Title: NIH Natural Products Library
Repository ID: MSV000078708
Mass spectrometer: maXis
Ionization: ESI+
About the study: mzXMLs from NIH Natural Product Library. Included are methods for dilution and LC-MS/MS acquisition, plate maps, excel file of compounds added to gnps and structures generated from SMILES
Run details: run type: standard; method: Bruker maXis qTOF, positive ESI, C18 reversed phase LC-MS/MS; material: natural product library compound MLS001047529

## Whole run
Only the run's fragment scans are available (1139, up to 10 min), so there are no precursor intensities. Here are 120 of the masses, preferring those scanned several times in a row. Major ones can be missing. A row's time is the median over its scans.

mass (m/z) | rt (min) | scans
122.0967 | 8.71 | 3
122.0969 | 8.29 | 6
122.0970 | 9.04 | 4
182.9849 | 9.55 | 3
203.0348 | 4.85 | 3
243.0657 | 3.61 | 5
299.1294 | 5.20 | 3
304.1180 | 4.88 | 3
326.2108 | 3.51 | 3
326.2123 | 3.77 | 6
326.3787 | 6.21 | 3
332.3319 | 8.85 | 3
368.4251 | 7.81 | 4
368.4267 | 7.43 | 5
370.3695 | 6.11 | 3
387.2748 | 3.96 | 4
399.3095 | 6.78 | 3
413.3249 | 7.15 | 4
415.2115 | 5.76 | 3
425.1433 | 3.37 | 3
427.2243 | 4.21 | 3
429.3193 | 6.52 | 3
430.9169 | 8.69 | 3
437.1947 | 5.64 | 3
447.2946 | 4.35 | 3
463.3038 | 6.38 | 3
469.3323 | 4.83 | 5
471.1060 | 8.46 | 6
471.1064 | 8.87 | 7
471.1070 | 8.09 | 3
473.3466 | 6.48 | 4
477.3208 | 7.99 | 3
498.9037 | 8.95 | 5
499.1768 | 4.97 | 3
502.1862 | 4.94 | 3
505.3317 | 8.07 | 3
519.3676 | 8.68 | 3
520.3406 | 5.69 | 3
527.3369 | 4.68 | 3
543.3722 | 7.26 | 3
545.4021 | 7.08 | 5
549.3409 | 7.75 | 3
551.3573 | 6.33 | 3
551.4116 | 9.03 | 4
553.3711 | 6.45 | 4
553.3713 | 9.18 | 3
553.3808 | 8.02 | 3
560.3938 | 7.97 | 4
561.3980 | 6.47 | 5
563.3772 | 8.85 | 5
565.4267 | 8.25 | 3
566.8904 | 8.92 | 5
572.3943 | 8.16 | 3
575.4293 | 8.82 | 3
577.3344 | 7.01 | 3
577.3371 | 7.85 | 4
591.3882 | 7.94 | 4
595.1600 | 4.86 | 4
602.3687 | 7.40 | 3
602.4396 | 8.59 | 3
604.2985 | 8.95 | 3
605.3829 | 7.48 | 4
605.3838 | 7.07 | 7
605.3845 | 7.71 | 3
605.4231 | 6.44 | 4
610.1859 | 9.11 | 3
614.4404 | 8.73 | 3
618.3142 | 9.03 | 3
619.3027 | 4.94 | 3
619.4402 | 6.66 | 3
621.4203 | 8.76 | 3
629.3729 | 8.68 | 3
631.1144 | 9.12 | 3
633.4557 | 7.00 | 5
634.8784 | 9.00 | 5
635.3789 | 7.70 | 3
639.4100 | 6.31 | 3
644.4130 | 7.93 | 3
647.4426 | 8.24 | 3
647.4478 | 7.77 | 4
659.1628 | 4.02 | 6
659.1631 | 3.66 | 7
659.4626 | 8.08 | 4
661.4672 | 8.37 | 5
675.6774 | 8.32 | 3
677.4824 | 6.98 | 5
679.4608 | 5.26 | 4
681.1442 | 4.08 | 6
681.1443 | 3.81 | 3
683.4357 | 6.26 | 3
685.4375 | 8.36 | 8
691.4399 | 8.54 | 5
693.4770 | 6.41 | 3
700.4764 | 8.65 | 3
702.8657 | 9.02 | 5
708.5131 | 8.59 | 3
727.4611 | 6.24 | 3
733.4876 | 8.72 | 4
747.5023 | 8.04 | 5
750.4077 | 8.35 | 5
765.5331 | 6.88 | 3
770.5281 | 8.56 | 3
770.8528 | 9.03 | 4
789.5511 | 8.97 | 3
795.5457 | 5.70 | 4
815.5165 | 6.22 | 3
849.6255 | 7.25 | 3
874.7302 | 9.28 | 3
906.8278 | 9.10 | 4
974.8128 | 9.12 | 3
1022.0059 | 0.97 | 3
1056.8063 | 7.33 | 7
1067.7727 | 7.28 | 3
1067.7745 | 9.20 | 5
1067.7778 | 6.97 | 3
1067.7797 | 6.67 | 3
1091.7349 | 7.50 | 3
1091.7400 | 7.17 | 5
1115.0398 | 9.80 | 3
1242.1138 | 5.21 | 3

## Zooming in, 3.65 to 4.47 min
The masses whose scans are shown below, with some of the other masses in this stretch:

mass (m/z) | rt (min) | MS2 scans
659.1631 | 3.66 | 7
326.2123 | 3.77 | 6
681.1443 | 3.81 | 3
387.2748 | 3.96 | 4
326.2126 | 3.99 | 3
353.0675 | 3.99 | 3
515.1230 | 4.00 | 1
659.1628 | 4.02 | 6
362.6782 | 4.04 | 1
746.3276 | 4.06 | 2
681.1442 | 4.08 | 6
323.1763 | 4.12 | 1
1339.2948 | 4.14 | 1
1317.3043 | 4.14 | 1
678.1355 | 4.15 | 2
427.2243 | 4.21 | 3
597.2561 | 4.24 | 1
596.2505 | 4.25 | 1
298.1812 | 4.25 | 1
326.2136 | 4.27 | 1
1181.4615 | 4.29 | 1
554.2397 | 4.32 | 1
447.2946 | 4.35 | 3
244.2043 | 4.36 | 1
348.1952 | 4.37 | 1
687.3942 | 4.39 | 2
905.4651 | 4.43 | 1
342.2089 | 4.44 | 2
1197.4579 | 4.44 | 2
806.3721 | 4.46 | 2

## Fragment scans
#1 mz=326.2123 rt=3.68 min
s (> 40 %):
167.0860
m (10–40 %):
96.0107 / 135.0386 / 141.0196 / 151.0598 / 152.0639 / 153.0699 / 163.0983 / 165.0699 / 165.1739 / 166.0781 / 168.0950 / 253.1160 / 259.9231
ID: Likely formula C21H27NO2 ([M+H]+, ion C21H28NO2+). Likely class: Benzene and substituted derivatives.
Peaks: 167.0860 C13H11+; 165.0699 C13H9+; 153.0699 C12H9+
Chance of each structure: 3-(diethylamino)propyl 2,2-diphenylacetate, CCN(CC)CCCOC(=O)C(c1ccccc1)c1ccccc1 as [M+H]+ 0.14; 2-(2,2-diphenylacetyl)oxyethyl-diethyl-methylazanium, CC[N+](C)(CC)CCOC(=O)C(c1ccccc1)c1ccccc1 as [M]+ 0.03; something else 0.83

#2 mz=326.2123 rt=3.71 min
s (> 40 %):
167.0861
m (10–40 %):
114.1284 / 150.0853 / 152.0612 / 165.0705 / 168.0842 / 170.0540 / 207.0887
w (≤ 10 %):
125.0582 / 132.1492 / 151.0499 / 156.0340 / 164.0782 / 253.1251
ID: Likely formula C21H27NO2 ([M+H]+, ion C21H28NO2+). Likely class: Benzene and substituted derivatives.
Peaks: 253.1251 C17H17O2+ (loss of C4H11N); 167.0861 C13H11+; 165.0705 C13H9+; 125.0582 C7H9O2+; 114.1284 C7H16N+

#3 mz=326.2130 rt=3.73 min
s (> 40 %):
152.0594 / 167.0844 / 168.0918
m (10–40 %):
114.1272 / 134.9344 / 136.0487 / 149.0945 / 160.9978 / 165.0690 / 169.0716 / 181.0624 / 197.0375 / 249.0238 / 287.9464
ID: Likely formula C21H27NO2 ([M+H]+, ion C21H28NO2+). Much of the strong signal is not assigned to this ion.

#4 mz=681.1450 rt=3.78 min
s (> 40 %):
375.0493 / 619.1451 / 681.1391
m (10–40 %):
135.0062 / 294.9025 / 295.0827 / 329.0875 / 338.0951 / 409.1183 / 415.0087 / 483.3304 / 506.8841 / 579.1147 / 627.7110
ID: Likely Rutarensin, COc1cc2cc(Oc3ccc4ccc(=O)oc4c3)c(=O)oc2cc1OC1OC(COC(=O)CC(C)(O)CC(=O)O)C(O)C(O)C1O or a close isomer (C31H30O16, [M+Na]+). Another ion of the same compound would help confirm this.
Peaks: 681.1391 C31H30NaO16+ precursor; 619.1451 C30H28NaO13+ (loss of CH2O3)

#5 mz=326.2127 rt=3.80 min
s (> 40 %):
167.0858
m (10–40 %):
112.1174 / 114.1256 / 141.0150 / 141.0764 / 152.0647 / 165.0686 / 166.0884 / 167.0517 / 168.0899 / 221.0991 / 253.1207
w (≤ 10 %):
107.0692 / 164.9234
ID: Likely formula C21H27NO2 ([M+H]+, ion C21H28NO2+). Likely class: Benzene and substituted derivatives.
Peaks: 253.1207 C17H17O2+ (loss of C4H11N); 167.0858 C13H11+; 166.0884 C9H12NO2+; 165.0686 C13H9+
Chance of each structure: 3-(diethylamino)propyl 2,2-diphenylacetate, CCN(CC)CCCOC(=O)C(c1ccccc1)c1ccccc1 as [M+H]+ 0.18; 2-(2,2-diphenylacetyl)oxyethyl-diethyl-methylazanium, CC[N+](C)(CC)CCOC(=O)C(c1ccccc1)c1ccccc1 as [M]+ 0.04; something else 0.78

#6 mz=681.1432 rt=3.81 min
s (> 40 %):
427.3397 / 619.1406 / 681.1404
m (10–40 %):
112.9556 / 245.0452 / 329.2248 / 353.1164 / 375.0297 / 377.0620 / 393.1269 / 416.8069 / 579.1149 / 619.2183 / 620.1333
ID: Tentative composition C31H30NaO16+. Another ion of the same compound would help confirm this.

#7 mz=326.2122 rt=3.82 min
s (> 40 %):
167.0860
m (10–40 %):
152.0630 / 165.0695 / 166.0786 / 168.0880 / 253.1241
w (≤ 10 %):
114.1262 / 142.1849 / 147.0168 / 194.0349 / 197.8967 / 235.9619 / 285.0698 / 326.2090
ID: Ion formula C21H28NO2+; adduct and structure open. Likely class: Benzene and substituted derivatives.
Peaks: 326.2090 C21H28NO2+ precursor; 253.1241 C17H17O2+ (loss of C4H11N); 167.0860 C13H11+; 165.0695 C13H9+; 114.1262 C7H16N+

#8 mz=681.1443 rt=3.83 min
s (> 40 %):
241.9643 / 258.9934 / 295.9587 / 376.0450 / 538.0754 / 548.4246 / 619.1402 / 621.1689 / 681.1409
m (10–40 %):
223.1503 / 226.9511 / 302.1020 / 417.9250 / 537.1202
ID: Tentative composition C31H30NaO16+. Another ion of the same compound would help confirm this. Much of the strong signal is not assigned to this ion.

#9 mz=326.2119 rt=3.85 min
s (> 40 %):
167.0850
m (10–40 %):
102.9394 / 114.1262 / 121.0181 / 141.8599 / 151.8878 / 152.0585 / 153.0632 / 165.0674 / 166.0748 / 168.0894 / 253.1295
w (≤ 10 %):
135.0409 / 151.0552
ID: Tentative composition C21H28NO2+. This scan alone may not settle the call. Much of the strong signal is not assigned to this ion.

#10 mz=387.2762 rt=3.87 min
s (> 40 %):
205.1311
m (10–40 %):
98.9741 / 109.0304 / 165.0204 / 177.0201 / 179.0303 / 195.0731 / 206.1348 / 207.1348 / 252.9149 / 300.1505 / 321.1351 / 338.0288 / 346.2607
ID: Tentative composition C20H36N4NaO2+. This scan alone may not settle the call. Much of the strong signal is not assigned to this ion.

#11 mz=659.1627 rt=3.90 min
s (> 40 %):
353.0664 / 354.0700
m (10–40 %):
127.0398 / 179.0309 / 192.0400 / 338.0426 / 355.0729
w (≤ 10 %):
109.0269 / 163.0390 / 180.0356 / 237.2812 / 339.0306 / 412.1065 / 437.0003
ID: Likely Rutarensin, COc1cc2cc(Oc3ccc4ccc(=O)oc4c3)c(=O)oc2cc1OC1OC(COC(=O)CC(C)(O)CC(=O)O)C(O)C(O)C1O or a close isomer (C31H30O16, [M+H]+). Likely class: Coumarins and derivatives.
Peaks: 437.0003 C17H9O14+; 353.0664 C19H13O7+; 163.0390 C9H7O3+; 127.0398 C6H7O3+; 109.0269 C6H5O2+

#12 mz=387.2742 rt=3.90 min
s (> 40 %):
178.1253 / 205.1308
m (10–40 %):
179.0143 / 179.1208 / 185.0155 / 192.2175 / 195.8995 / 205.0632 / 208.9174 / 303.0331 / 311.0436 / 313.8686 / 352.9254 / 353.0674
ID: Tentative composition C20H36N4NaO2+. This scan alone may not settle the call. Much of the strong signal is not assigned to this ion.

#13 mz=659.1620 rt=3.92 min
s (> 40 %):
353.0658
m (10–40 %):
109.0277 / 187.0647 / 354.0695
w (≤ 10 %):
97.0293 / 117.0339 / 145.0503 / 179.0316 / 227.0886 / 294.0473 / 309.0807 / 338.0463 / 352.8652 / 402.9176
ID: Likely Rutarensin, COc1cc2cc(Oc3ccc4ccc(=O)oc4c3)c(=O)oc2cc1OC1OC(COC(=O)CC(C)(O)CC(=O)O)C(O)C(O)C1O or a close isomer (C31H30O16, [M+H]+). Likely class: Coumarins and derivatives.
Peaks: 353.0658 C19H13O7+; 309.0807 C11H17O10+; 227.0886 C18H11+; 145.0503 C6H9O4+; 117.0339 C8H5O+; 109.0277 C6H5O2+; 97.0293 C5H5O2+

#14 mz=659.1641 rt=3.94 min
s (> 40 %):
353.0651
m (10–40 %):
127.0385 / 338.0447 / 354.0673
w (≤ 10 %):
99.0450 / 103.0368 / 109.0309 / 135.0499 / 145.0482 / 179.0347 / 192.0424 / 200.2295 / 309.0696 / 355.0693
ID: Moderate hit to Rutarensin, c12cc(OC3OC(COC(=O)CC(C)(O)CC(=O)O)C(O)C(O)C3O)c(OC)cc1cc(Oc1ccc3ccc(=O)oc3c1)c(=O)o2; C31H30O16 as [M+H]+. The formula is firmer than the structure. Belongs to Phenylpropanoids and polyketides > Coumarins and derivatives.
Peaks: 353.0651 C19H13O7+; 179.0347 C9H7O4+; 145.0482 C6H9O4+; 127.0385 C6H7O3+; 99.0450 C5H7O2+

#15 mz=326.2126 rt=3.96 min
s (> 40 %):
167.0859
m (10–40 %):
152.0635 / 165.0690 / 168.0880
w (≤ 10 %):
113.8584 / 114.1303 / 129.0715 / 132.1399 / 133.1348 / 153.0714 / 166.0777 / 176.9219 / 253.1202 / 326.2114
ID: Ion formula C21H28NO2+; adduct and structure open. Likely class: Benzene and substituted derivatives.
Peaks: 326.2114 C21H28NO2+ precursor; 253.1202 C17H17O2+ (loss of C4H11N); 167.0859 C13H11+; 165.0690 C13H9+

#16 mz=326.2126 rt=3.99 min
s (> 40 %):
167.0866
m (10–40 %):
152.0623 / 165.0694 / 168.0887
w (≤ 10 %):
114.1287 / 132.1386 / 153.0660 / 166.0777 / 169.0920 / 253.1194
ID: Ion formula C21H28NO2+; adduct and structure open. Likely class: Benzene and substituted derivatives.
Peaks: 167.0866 C13H11+; 165.0694 C13H9+; 132.1386 C7H18NO+

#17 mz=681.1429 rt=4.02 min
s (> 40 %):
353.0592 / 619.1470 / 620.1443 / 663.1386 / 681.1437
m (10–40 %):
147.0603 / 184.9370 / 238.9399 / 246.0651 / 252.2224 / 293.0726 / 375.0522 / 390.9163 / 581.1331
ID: Appears at about the same time as scan 11, and the two masses fit one molecule, C31H30O16, as [M+H]+ there and [M+Na]+ here. Likely Rutarensin, COc1cc2cc(Oc3ccc4ccc(=O)oc4c3)c(=O)oc2cc1OC1OC(COC(=O)CC(C)(O)CC(=O)O)C(O)C(O)C1O or a close isomer (C31H30O16, [M+Na]+). Another ion of the same compound would help confirm this.
Peaks: 681.1437 C31H30NaO16+ precursor; 663.1386 C31H28NaO15+ (loss of H2O); 619.1470 C30H28NaO13+ (loss of CH2O3); 293.0726 C7H17O12+

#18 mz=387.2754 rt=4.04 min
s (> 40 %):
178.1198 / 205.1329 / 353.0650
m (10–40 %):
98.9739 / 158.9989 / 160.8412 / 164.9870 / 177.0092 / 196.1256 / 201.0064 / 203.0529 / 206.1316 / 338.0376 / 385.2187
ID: Tentative composition C20H36N4NaO2+. This scan alone may not settle the call. Much of the strong signal is not assigned to this ion.

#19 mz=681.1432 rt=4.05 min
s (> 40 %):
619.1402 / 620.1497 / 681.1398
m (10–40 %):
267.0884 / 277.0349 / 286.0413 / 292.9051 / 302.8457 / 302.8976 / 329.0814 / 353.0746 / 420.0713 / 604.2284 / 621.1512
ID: Comes out with scan 11, and the two masses fit one molecule, C31H30O16, as [M+H]+ there and [M+Na]+ here. Likely Rutarensin, COc1cc2cc(Oc3ccc4ccc(=O)oc4c3)c(=O)oc2cc1OC1OC(COC(=O)CC(C)(O)CC(=O)O)C(O)C(O)C1O or a close isomer (C31H30O16, [M+Na]+). Likely class: Coumarins and derivatives. Another ion of the same compound would help confirm this.
Peaks: 681.1398 C31H30NaO16+ precursor; 619.1402 C30H28NaO13+ (loss of CH2O3); 353.0746 C12H17O12+; 267.0884 C13H15O6+

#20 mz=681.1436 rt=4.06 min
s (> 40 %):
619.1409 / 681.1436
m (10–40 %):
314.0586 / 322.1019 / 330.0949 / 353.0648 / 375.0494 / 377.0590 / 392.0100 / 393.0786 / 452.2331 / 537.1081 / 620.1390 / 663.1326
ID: Elutes with scan 11, and the two masses fit one molecule, C31H30O16, as [M+H]+ there and [M+Na]+ here. Likely Rutarensin, COc1cc2cc(Oc3ccc4ccc(=O)oc4c3)c(=O)oc2cc1OC1OC(COC(=O)CC(C)(O)CC(=O)O)C(O)C(O)C1O or a close isomer (C31H30O16, [M+Na]+). Likely class: Coumarins and derivatives. Another ion of the same compound would help confirm this.
Peaks: 681.1436 C31H30NaO16+ precursor; 663.1326 C31H28NaO15+ (loss of H2O); 619.1409 C30H28NaO13+ (loss of CH2O3)

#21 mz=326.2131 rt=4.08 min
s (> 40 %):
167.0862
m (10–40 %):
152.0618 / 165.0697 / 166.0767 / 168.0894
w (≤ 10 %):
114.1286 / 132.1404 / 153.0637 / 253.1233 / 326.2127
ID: Ion formula C21H28NO2+; adduct and structure open. Likely class: Benzene and substituted derivatives.
Peaks: 326.2127 C21H28NO2+ precursor; 253.1233 C17H17O2+ (loss of C4H11N); 167.0862 C13H11+; 165.0697 C13H9+; 114.1286 C7H16N+

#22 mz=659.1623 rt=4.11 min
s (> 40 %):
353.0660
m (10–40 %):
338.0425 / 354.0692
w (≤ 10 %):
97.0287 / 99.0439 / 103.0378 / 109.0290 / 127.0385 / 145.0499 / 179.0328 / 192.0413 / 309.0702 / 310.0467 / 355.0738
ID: Level 2: Rutarensin | C31H30O16 | [M+H]+ | COc1cc2cc(Oc3ccc4ccc(=O)oc4c3)c(=O)oc2cc1OC1OC(COC(=O)CC(C)(O)CC(=O)O)C(O)C(O)C1O Stereochemistry is not determined. Belongs to Phenylpropanoids and polyketides > Coumarins and derivatives.
Peaks: 353.0660 C19H13O7+; 179.0328 C9H7O4+; 145.0499 C6H9O4+; 127.0385 C6H7O3+; 109.0290 C6H5O2+; 103.0378 C4H7O3+; 99.0439 C5H7O2+; 97.0287 C5H5O2+

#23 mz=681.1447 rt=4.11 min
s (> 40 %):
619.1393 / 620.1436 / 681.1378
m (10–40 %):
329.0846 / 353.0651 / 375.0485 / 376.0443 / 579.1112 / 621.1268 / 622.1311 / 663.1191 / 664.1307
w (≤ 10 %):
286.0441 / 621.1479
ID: This mass peaks at the same time as that of scan 11, and together they fit one molecule, C31H30O16, as [M+H]+ there and [M+Na]+ here. [M+Na]+ of C31H30O16; a weak lead is Rutarensin, COc1cc2cc(Oc3ccc4ccc(=O)oc4c3)c(=O)oc2cc1OC1OC(COC(=O)CC(C)(O)CC(=O)O)C(O)C(O)C1O or something close to it.
Peaks: 681.1378 C31H30NaO16+ precursor; 619.1393 C30H28NaO13+ (loss of CH2O3)

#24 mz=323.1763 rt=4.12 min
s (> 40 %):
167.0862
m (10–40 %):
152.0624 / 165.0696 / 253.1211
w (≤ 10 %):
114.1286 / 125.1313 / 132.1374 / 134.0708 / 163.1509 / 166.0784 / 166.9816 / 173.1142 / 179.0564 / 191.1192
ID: Likely formula C20H22N2O2 ([M+H]+, ion C20H23N2O2+). Likely class: Benzene and substituted derivatives.
Peaks: 253.1211 C17H17O2+ (loss of C3H6N2); 191.1192 C11H15N2O+; 167.0862 C13H11+; 165.0696 C13H9+; 114.1286 C7H16N+
Chance of each structure for C20H22N2O2 [M+H]+: 8-benzhydryl-1-oxa-3,8-diazaspiro[4.5]decan-2-one, O=C1NCC2(CCN(C(c3ccccc3)c3ccccc3)CC2)O1 0.17; something else 0.83

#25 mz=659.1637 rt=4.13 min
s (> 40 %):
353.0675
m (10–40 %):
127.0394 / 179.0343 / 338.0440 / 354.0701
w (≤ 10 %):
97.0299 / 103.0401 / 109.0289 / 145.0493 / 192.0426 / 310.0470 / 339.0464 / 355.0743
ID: C31H30O16, seen as [M+H]+. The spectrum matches Rutarensin, COc1cc2cc(Oc3ccc4ccc(=O)oc4c3)c(=O)oc2cc1OC1OC(COC(=O)CC(C)(O)CC(=O)O)C(O)C(O)C1O (MSI level 2). A positional isomer or stereoisomer could give the same spectrum. Belongs to Phenylpropanoids and polyketides > Coumarins and derivatives.
Peaks: 353.0675 C19H13O7+; 179.0343 C9H7O4+; 145.0493 C6H9O4+; 127.0394 C6H7O3+; 109.0289 C6H5O2+; 103.0401 C4H7O3+; 97.0299 C5H5O2+

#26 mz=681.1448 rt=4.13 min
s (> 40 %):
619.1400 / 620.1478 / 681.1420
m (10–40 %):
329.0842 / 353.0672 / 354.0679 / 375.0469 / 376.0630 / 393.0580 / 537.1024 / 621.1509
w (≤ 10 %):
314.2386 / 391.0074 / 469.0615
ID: This mass peaks at the same time as that of scan 11, and together they fit one molecule, C31H30O16, as [M+H]+ there and [M+Na]+ here. Likely Rutarensin, COc1cc2cc(Oc3ccc4ccc(=O)oc4c3)c(=O)oc2cc1OC1OC(COC(=O)CC(C)(O)CC(=O)O)C(O)C(O)C1O or a close isomer (C31H30O16, [M+Na]+). Likely class: Coumarins and derivatives. Another ion of the same compound would help confirm this.
Peaks: 681.1420 C31H30NaO16+ precursor; 619.1400 C30H28NaO13+ (loss of CH2O3)

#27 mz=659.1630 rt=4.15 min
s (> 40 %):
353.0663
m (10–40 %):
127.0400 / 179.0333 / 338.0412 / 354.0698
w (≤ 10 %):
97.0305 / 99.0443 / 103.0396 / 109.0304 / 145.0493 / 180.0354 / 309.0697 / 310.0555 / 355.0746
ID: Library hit: Rutarensin; C31H30O16; [M+H]+; c1c(Oc2ccc3ccc(=O)oc3c2)c(=O)oc2cc(OC3OC(COC(=O)CC(C)(O)CC(=O)O)C(O)C(O)C3O)c(OC)cc12. No standard was run, so an isomer is possible. Compound class: Phenylpropanoids and polyketides > Coumarins and derivatives.
Peaks: 353.0663 C19H13O7+; 179.0333 C9H7O4+; 145.0493 C6H9O4+; 127.0400 C6H7O3+; 109.0304 C6H5O2+; 103.0396 C4H7O3+; 99.0443 C5H7O2+; 97.0305 C5H5O2+

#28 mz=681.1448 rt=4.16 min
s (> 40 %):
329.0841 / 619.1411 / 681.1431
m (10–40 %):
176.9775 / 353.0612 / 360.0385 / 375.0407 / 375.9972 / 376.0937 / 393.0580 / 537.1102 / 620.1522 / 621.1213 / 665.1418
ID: This mass peaks at the same time as that of scan 11, and together they fit one molecule, C31H30O16, as [M+H]+ there and [M+Na]+ here. Likely Rutarensin, COc1cc2cc(Oc3ccc4ccc(=O)oc4c3)c(=O)oc2cc1OC1OC(COC(=O)CC(C)(O)CC(=O)O)C(O)C(O)C1O or a close isomer (C31H30O16, [M+Na]+). Likely class: Coumarins and derivatives. Another ion of the same compound would help confirm this.
Peaks: 681.1431 C31H30NaO16+ precursor; 621.1213 C29H26NaO14+ (loss of C2H4O2); 619.1411 C30H28NaO13+ (loss of CH2O3); 537.1102 C27H21O12+

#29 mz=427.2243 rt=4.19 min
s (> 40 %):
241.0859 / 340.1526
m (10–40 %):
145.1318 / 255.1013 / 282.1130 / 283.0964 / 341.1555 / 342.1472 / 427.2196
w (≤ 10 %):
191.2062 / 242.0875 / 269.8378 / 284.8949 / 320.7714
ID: C24H30N2O5, [M+H]+: Cc1coc2c(C)c3oc(=O)c(CCC(=O)NCCCN4CCOCC4)c(C)c3cc12 or an isomer (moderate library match). Alternative with the same formula: Cc1oc2cc3oc(=O)c(CCC(=O)NCCCN4CCOCC4)c(C)c3cc2c1C. Class: Phenylpropanoids and polyketides > Coumarins and derivatives.
Peaks: 427.2196 C24H31N2O5+ precursor; 340.1526 C20H22NO4+ (loss of C4H9NO); 283.0964 C17H15O4+; 282.1130 C17H16NO3+; 241.0859 C15H13O3+

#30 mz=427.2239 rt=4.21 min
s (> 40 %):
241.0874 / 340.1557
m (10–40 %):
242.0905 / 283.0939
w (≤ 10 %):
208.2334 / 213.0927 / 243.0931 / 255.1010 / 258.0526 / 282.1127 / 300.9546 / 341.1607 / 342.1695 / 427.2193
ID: [M+H]+ of C24H30N2O5; a weak lead is Cc1coc2c(C)c3oc(=O)c(CCC(=O)NCCCN4CCOCC4)c(C)c3cc12 or something close to it. Likely class: Coumarins and derivatives.
Peaks: 427.2193 C24H31N2O5+ precursor; 342.1695 C20H24NO4+ (loss of C4H7NO); 340.1557 C20H22NO4+ (loss of C4H9NO); 282.1127 C17H16NO3+; 241.0874 C15H13O3+; 213.0927 C14H13O2+
Chance of each structure for C24H30N2O5 [M+H]+: Cc1coc2c(C)c3oc(=O)c(CCC(=O)NCCCN4CCOCC4)c(C)c3cc12 0.22; Cc1oc2cc3oc(=O)c(CCC(=O)NCCCN4CCOCC4)c(C)c3cc2c1C 0.15; something else 0.63

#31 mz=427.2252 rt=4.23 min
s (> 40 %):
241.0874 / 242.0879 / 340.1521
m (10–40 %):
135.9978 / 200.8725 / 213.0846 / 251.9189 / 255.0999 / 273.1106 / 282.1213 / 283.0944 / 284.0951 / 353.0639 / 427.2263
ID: [M+H]+ of C24H30N2O5; a weak lead is Cc1coc2c(C)c3oc(=O)c(CCC(=O)NCCCN4CCOCC4)c(C)c3cc12 or something close to it. Likely class: Coumarins and derivatives.
Peaks: 427.2263 C24H31N2O5+ precursor; 340.1521 C20H22NO4+ (loss of C4H9NO); 284.0951 C16H14NO4+; 283.0944 C17H15O4+; 273.1106 C16H17O4+; 241.0874 C15H13O3+
Chance of each structure for C24H30N2O5 [M+H]+: Cc1coc2c(C)c3oc(=O)c(CCC(=O)NCCCN4CCOCC4)c(C)c3cc12 0.42; Cc1oc2cc3oc(=O)c(CCC(=O)NCCCN4CCOCC4)c(C)c3cc2c1C 0.31; Cc1oc2c(c(C)cc3oc(=O)c(CC(=O)NCCCN4CCOCC4)c(C)c32)c1C 0.04; Cc1oc2c(C)c3oc(=O)c(CC(=O)NCCCN4CCOCC4)c(C)c3cc2c1C 0.04; something else 0.19

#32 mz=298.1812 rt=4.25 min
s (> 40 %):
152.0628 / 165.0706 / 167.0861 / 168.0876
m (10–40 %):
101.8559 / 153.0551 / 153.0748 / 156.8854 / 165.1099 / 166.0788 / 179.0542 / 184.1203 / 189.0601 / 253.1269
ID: Tentative composition C19H24NO2+. Likely class: Benzene and substituted derivatives.
Peaks: 167.0861 C13H11+; 165.0706 C13H9+

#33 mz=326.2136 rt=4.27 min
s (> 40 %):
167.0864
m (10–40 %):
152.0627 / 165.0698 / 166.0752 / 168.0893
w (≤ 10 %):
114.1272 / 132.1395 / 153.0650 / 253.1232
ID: Ion formula C21H28NO2+; adduct and structure open. Likely class: Benzene and substituted derivatives.
Peaks: 253.1232 C17H17O2+ (loss of C4H11N); 167.0864 C13H11+; 165.0698 C13H9+

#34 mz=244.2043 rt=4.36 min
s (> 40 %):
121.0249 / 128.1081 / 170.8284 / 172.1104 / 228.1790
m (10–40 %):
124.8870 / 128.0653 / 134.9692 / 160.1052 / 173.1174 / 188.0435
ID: Tentative composition C17H26N+. This scan alone may not settle the call. Much of the strong signal is not assigned to this ion.

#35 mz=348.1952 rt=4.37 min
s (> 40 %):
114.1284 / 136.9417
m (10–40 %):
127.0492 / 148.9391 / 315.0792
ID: Ion formula C21H27NNaO2+; adduct and structure open. Another ion of the same compound would help confirm this. Much of the strong signal is not assigned to this ion.

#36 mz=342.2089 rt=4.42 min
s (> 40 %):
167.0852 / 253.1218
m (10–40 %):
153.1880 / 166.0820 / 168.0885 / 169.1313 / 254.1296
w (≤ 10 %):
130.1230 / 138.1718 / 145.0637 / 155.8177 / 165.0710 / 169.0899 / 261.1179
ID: Tentative composition C21H28NO3+. Likely class: Benzene and substituted derivatives.
Peaks: 253.1218 C17H17O2+ (loss of C4H11NO); 167.0852 C13H11+; 165.0710 C13H9+; 145.0637 C10H9O+; 130.1230 C7H16NO+

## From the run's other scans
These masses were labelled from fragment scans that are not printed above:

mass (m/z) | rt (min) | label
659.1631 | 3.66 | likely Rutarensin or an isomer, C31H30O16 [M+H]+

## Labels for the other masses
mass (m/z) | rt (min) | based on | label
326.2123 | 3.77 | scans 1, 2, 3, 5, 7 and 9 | probably C21H27NO2 [M+H]+
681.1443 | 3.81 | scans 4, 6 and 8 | likely Rutarensin or an isomer, C31H30O16 [M+Na]+
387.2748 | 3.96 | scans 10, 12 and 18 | tentatively C20H36N4NaO2+ (the spectrum may be mixed)
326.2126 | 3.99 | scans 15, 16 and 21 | C21H28NO2+
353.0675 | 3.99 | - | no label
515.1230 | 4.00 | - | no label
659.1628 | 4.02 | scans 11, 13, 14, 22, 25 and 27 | likely Rutarensin or an isomer, C31H30O16 [M+H]+
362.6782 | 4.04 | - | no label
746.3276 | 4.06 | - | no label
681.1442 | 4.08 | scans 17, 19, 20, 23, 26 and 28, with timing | probably [M+Na]+ of the molecule that gives 659.1628 (likely Rutarensin or an isomer)
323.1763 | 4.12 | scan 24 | probably C20H22N2O2 [M+H]+
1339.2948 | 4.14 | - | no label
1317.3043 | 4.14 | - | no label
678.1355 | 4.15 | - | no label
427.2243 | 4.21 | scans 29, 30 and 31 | tentatively Cc1coc2c(C)c3oc(=O)c(CCC(=O)NCCCN4CCOCC4)c(C)c3cc12 or an isomer, C24H30N2O5 [M+H]+
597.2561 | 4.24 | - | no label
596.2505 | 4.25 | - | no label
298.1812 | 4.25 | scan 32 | tentatively C19H24NO2+
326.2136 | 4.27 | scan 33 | C21H28NO2+
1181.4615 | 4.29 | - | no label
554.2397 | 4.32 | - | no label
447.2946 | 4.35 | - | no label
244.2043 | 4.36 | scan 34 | tentatively C17H26N+ (the spectrum may be mixed)
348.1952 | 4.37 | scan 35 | probably C21H27NNaO2+ (the spectrum may be mixed)
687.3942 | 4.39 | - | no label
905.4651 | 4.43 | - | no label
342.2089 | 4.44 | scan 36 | tentatively C21H28NO3+
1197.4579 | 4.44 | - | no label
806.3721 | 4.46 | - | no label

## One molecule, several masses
- At 4.02 min, 2 masses probably come from one molecule, likely Rutarensin or an isomer (C31H30O16): 659.1628 [M+H]+ and 681.1442 [M+Na]+.